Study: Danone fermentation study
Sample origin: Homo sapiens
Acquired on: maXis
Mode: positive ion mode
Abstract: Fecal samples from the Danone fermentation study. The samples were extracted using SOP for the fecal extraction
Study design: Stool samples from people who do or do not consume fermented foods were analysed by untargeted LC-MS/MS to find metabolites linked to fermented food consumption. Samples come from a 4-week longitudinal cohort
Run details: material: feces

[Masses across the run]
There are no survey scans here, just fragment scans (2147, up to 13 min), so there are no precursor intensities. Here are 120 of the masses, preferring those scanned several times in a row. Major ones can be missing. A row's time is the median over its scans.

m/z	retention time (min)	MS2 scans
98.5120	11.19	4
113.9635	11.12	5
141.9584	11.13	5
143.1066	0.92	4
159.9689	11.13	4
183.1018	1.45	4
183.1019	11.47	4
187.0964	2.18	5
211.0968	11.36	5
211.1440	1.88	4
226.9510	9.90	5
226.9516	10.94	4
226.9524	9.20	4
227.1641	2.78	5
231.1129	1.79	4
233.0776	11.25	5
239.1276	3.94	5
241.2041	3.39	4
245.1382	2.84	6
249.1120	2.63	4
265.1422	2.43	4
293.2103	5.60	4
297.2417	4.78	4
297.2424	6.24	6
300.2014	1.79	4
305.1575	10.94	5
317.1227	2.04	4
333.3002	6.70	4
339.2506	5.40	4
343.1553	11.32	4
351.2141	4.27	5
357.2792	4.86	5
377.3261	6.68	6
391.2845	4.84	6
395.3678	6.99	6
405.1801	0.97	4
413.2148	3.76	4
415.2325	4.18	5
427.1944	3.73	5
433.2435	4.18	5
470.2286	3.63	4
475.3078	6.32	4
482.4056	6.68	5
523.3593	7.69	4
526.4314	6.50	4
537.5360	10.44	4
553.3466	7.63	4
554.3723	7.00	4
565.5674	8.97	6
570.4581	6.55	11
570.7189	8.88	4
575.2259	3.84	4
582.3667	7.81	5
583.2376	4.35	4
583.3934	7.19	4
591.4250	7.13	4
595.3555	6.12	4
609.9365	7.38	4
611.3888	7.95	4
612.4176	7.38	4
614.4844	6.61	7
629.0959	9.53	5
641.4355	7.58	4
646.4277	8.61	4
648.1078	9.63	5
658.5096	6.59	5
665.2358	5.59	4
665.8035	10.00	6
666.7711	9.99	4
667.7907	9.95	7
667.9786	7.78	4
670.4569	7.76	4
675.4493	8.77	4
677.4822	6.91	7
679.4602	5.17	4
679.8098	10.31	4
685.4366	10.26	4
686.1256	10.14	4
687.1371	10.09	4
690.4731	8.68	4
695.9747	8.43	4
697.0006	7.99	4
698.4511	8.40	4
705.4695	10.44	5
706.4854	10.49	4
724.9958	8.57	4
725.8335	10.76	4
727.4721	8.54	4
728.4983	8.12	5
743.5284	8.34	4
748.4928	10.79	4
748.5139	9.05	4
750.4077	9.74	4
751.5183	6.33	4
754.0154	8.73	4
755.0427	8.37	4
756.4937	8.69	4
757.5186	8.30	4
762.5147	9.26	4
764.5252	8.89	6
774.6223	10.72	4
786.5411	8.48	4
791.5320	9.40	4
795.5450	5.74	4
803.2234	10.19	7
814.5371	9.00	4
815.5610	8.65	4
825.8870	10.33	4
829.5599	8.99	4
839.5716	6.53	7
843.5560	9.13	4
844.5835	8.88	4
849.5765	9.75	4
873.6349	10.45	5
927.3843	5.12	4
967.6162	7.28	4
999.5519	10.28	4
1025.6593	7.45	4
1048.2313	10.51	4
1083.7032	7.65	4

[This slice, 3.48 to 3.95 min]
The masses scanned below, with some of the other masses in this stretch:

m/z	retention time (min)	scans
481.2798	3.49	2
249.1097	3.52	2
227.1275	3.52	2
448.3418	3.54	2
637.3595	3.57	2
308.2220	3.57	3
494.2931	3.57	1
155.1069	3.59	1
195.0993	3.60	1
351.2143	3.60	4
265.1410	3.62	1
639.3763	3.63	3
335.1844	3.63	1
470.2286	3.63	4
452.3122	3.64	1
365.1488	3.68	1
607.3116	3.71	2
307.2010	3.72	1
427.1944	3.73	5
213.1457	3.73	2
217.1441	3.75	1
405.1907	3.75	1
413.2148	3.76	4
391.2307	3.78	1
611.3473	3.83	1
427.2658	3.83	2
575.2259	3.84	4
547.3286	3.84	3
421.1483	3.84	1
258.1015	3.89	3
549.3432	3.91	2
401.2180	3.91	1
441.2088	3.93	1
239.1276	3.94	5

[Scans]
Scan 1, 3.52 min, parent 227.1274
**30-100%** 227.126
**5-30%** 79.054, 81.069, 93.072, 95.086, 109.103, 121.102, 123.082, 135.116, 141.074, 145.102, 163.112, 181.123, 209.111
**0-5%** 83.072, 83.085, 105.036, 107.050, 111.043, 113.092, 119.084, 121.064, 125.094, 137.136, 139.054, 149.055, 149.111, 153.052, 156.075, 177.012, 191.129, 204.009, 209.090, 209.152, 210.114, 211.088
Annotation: Ion formula C12H19O4+; adduct and structure open.

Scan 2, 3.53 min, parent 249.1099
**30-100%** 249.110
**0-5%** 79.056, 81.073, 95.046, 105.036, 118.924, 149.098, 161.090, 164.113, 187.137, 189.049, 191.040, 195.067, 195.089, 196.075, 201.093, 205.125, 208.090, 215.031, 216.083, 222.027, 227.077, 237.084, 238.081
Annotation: Tentative composition C12H18NaO4+. A better scan would help confirm this.

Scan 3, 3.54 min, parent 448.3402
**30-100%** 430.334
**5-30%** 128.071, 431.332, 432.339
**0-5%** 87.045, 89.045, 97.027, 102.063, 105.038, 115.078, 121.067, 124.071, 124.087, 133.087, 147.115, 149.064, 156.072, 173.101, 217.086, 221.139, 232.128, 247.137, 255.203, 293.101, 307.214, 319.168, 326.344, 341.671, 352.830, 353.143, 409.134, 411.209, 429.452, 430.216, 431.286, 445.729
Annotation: Tentative composition C27H46NO4+. A better scan would help confirm this.
Peak formulas, by exact mass:
- 430.334 C27H44NO3+
- 128.071 C6H10NO2+

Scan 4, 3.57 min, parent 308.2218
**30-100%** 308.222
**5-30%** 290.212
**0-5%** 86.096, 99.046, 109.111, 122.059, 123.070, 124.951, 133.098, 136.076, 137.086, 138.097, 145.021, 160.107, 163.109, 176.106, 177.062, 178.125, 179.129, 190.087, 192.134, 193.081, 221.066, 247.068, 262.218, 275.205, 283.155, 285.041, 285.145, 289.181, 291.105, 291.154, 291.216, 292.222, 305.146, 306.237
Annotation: Likely formula C18H29NO3 ([M+H]+, ion C18H30NO3+). A better scan would help confirm this.
Peak formulas, by exact mass:
- 308.222 precursor
- 290.212 C18H28NO2+
- 176.106 C11H14NO+
- 136.076 C8H10NO+
Possible structures for C18H29NO3 [M+H]+ (probability):
- O=C(O)CC1(CN2CC3(CCCCC3)CC2=O)CCCCC1 0.34
- not listed 0.66

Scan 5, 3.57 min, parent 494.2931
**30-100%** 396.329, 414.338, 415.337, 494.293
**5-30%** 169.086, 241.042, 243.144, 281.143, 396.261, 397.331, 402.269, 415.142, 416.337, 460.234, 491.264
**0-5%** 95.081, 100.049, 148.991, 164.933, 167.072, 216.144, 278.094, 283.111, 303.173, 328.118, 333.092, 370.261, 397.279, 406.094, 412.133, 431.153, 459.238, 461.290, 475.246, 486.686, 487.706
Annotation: Tentative composition C27H44NO5S+.

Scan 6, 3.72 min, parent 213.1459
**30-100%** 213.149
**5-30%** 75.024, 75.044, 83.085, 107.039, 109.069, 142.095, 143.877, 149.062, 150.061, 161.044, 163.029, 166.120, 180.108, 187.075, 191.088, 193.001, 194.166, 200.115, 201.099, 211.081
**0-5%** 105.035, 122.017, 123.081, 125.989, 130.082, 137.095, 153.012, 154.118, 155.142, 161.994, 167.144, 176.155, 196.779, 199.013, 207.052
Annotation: Fragments with one fitting formula: 83.085 C6H11+, 75.044 C3H7O2+.

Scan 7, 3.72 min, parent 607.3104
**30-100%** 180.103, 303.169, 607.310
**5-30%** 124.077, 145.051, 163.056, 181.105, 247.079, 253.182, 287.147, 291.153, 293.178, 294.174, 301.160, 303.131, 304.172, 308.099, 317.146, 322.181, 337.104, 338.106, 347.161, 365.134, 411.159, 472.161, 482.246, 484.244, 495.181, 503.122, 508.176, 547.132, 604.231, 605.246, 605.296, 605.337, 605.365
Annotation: Tentative composition C33H43N4O7+. A better scan would help confirm this.

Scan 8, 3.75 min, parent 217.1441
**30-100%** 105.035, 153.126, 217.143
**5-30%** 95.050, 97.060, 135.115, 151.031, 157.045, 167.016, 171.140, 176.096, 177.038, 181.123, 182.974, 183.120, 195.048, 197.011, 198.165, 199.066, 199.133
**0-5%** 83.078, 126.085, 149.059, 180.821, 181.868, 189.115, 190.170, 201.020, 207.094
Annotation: Tentative composition C11H21O4+.

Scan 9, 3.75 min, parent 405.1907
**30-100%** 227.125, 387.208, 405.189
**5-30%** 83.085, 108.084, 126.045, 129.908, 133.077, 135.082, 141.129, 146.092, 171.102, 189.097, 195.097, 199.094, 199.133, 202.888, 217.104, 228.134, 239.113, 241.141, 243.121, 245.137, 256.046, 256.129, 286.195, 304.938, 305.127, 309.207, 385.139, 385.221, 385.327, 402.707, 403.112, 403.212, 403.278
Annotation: Fragments with one fitting formula: 171.102 C9H15O3+, 146.092 C5H12N3O2+, 83.085 C6H11+.

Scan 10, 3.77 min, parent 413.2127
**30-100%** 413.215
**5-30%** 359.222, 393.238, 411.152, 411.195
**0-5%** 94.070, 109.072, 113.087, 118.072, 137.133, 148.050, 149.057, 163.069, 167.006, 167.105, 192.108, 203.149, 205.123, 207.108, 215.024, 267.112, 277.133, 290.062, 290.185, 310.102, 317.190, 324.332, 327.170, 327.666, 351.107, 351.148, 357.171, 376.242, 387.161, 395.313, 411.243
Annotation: Tentative composition C19H34NaO8+. Another ion of the same compound would help confirm this.

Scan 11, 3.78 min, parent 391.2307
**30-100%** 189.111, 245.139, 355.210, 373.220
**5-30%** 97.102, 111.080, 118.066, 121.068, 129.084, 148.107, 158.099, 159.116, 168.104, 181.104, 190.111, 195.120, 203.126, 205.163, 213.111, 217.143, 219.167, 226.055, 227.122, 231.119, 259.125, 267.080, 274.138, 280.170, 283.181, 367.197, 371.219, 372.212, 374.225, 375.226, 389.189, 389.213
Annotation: [M+H]+ of C20H32F2O5; a weak lead is Lubiprostone, CCCCC(F)(F)C1(O)CCC2C(CC(=O)C2CCCCCCC(=O)O)O1 or something close to it. A better scan would help confirm this.
Peak formulas, by exact mass:
- 373.220 C20H31F2O4+
- 274.138 C14H20F2O3+•
- 245.139 C12H21O5+
- 231.119 C12H17F2O2+
- 217.143 C11H21O4+
- 213.111 C11H17O4+
- 195.120 C9H17F2O2+
- 189.111 C9H17O4+
- 181.104 C8H15F2O2+
- 159.116 C12H15+
- 111.080 C7H11O+
Possible structures for C20H32F2O5 [M+H]+ (probability):
- Lubiprostone, CCCCC(F)(F)C1(O)CCC2C(CC(=O)C2CCCCCCC(=O)O)O1 0.36
- not listed 0.64

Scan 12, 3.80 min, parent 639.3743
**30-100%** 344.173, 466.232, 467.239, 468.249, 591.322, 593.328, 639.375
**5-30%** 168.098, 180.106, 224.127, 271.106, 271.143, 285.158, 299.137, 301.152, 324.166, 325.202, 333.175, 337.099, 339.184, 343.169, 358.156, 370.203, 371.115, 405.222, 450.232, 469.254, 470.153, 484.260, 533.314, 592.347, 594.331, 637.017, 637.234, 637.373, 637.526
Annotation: Likely formula C35H50N4O7 ([M+H]+, ion C35H51N4O7+).
Peak formulas, by exact mass:
- 639.375 precursor
- 533.314 C31H41N4O4+
- 484.260 C32H36O4+•
- 468.249 C26H34N3O5+
- 467.239 C26H33N3O5+•
- 466.232 C26H32N3O5+
- 370.203 C22H28NO4+
- 358.156 C24H22O3+•
- 344.173 C19H24N2O4+•
- 343.169 C24H23O2+
- 339.184 C24H23N2+
- 333.175 C13H25N4O6+
- 324.166 C16H24N2O5+•
- 301.152 C14H23NO6+•
- 299.137 C17H19N2O3+
- 285.158 C17H21N2O2+
- 271.143 C16H19N2O2+
- 271.106 C15H15N2O3+
- 224.127 C12H18NO3+
- 168.098 C4H14N3O4+

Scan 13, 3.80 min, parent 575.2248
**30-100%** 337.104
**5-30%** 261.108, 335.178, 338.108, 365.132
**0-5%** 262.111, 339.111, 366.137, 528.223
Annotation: Tentative composition C31H36NaO9+.
Peak formulas, by exact mass:
- 337.104 C18H18NaO5+
- 261.108 C13H18NaO4+

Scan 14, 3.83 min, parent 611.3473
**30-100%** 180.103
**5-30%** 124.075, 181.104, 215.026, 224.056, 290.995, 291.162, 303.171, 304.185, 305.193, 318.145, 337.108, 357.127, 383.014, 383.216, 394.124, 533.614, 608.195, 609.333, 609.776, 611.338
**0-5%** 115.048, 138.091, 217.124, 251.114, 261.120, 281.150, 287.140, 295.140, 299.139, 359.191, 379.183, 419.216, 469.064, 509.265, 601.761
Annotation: Tentative composition C33H47N4O7+. A better scan would help confirm this.

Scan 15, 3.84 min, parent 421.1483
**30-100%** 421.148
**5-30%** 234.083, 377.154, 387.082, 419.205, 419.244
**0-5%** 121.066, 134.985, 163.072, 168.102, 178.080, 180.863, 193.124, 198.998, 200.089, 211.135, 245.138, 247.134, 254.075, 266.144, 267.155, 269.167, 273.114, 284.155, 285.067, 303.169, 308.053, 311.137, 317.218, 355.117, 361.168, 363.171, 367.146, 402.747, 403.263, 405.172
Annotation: Tentative composition C20H22N4NaO5+. Another ion of the same compound would help confirm this.

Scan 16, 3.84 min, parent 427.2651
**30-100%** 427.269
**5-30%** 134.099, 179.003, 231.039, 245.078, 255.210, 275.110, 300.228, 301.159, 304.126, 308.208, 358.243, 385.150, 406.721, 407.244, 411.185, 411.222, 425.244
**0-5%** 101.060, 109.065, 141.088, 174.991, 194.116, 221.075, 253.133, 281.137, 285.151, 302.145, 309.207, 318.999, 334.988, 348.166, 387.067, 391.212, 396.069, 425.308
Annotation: Fragments with one fitting formula: 109.065 C7H9O+.

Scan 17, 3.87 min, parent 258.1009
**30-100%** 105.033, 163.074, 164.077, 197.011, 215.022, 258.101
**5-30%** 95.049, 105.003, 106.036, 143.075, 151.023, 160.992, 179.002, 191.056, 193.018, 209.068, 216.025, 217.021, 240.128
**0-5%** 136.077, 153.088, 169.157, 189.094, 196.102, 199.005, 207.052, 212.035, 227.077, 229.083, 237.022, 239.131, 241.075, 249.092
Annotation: Probably not a sample metabolite as such: calcium adduct ion, CaC10H20NO4+.

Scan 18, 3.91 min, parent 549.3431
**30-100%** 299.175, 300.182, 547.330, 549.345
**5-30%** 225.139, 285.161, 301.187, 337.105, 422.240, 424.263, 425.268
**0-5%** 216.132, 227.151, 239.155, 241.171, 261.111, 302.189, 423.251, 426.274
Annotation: Likely formula C32H44N4O4 ([M+H]+, ion C32H45N4O4+). A better scan would help confirm this.
Peak formulas, by exact mass:
- 549.345 precursor
- 425.268 C27H37O4+
- 424.263 C30H34NO+
- 337.105 C18H15N3O4+•
- 300.182 C18H24N2O2+•
- 299.175 C18H23N2O2+
- 285.161 C17H21N2O2+
- 225.139 C15H17N2+

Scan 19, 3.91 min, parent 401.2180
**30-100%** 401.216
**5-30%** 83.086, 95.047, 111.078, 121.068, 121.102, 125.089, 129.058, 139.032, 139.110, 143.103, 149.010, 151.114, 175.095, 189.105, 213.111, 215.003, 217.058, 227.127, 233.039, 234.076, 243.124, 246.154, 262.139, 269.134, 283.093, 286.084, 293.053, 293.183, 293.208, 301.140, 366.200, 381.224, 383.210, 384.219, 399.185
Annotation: Tentative composition C20H33O8+. A better scan would help confirm this.

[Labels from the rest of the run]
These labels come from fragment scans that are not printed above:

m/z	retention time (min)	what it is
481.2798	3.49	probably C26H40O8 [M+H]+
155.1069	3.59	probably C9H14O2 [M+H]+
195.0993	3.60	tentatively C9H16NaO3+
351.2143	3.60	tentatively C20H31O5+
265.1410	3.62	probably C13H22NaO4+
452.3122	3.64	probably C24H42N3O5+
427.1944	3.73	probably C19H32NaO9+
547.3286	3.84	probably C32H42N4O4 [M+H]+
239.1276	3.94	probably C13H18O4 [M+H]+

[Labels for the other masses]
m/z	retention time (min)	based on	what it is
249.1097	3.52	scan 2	tentatively C12H18NaO4+
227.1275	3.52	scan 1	probably C12H19O4+
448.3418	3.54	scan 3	tentatively C27H46NO4+
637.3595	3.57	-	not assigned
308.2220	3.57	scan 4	probably C18H29NO3 [M+H]+
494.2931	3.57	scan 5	tentatively C27H44NO5S+
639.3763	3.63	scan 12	probably C35H50N4O7 [M+H]+
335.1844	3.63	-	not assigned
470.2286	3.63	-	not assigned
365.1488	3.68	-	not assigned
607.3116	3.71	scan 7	tentatively C33H43N4O7+
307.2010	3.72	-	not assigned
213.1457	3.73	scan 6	not assigned
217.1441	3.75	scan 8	tentatively C11H21O4+
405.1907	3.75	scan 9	not assigned
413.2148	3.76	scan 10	tentatively C19H34NaO8+
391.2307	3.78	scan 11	tentatively Lubiprostone or an isomer, C20H32F2O5 [M+H]+
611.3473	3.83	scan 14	tentatively C33H47N4O7+
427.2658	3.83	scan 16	not assigned
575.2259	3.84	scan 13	tentatively C31H36NaO9+
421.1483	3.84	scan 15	tentatively C20H22N4NaO5+
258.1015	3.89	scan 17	probably a calcium adduct ion
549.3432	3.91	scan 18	probably C32H44N4O4 [M+H]+
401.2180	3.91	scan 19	tentatively C20H33O8+
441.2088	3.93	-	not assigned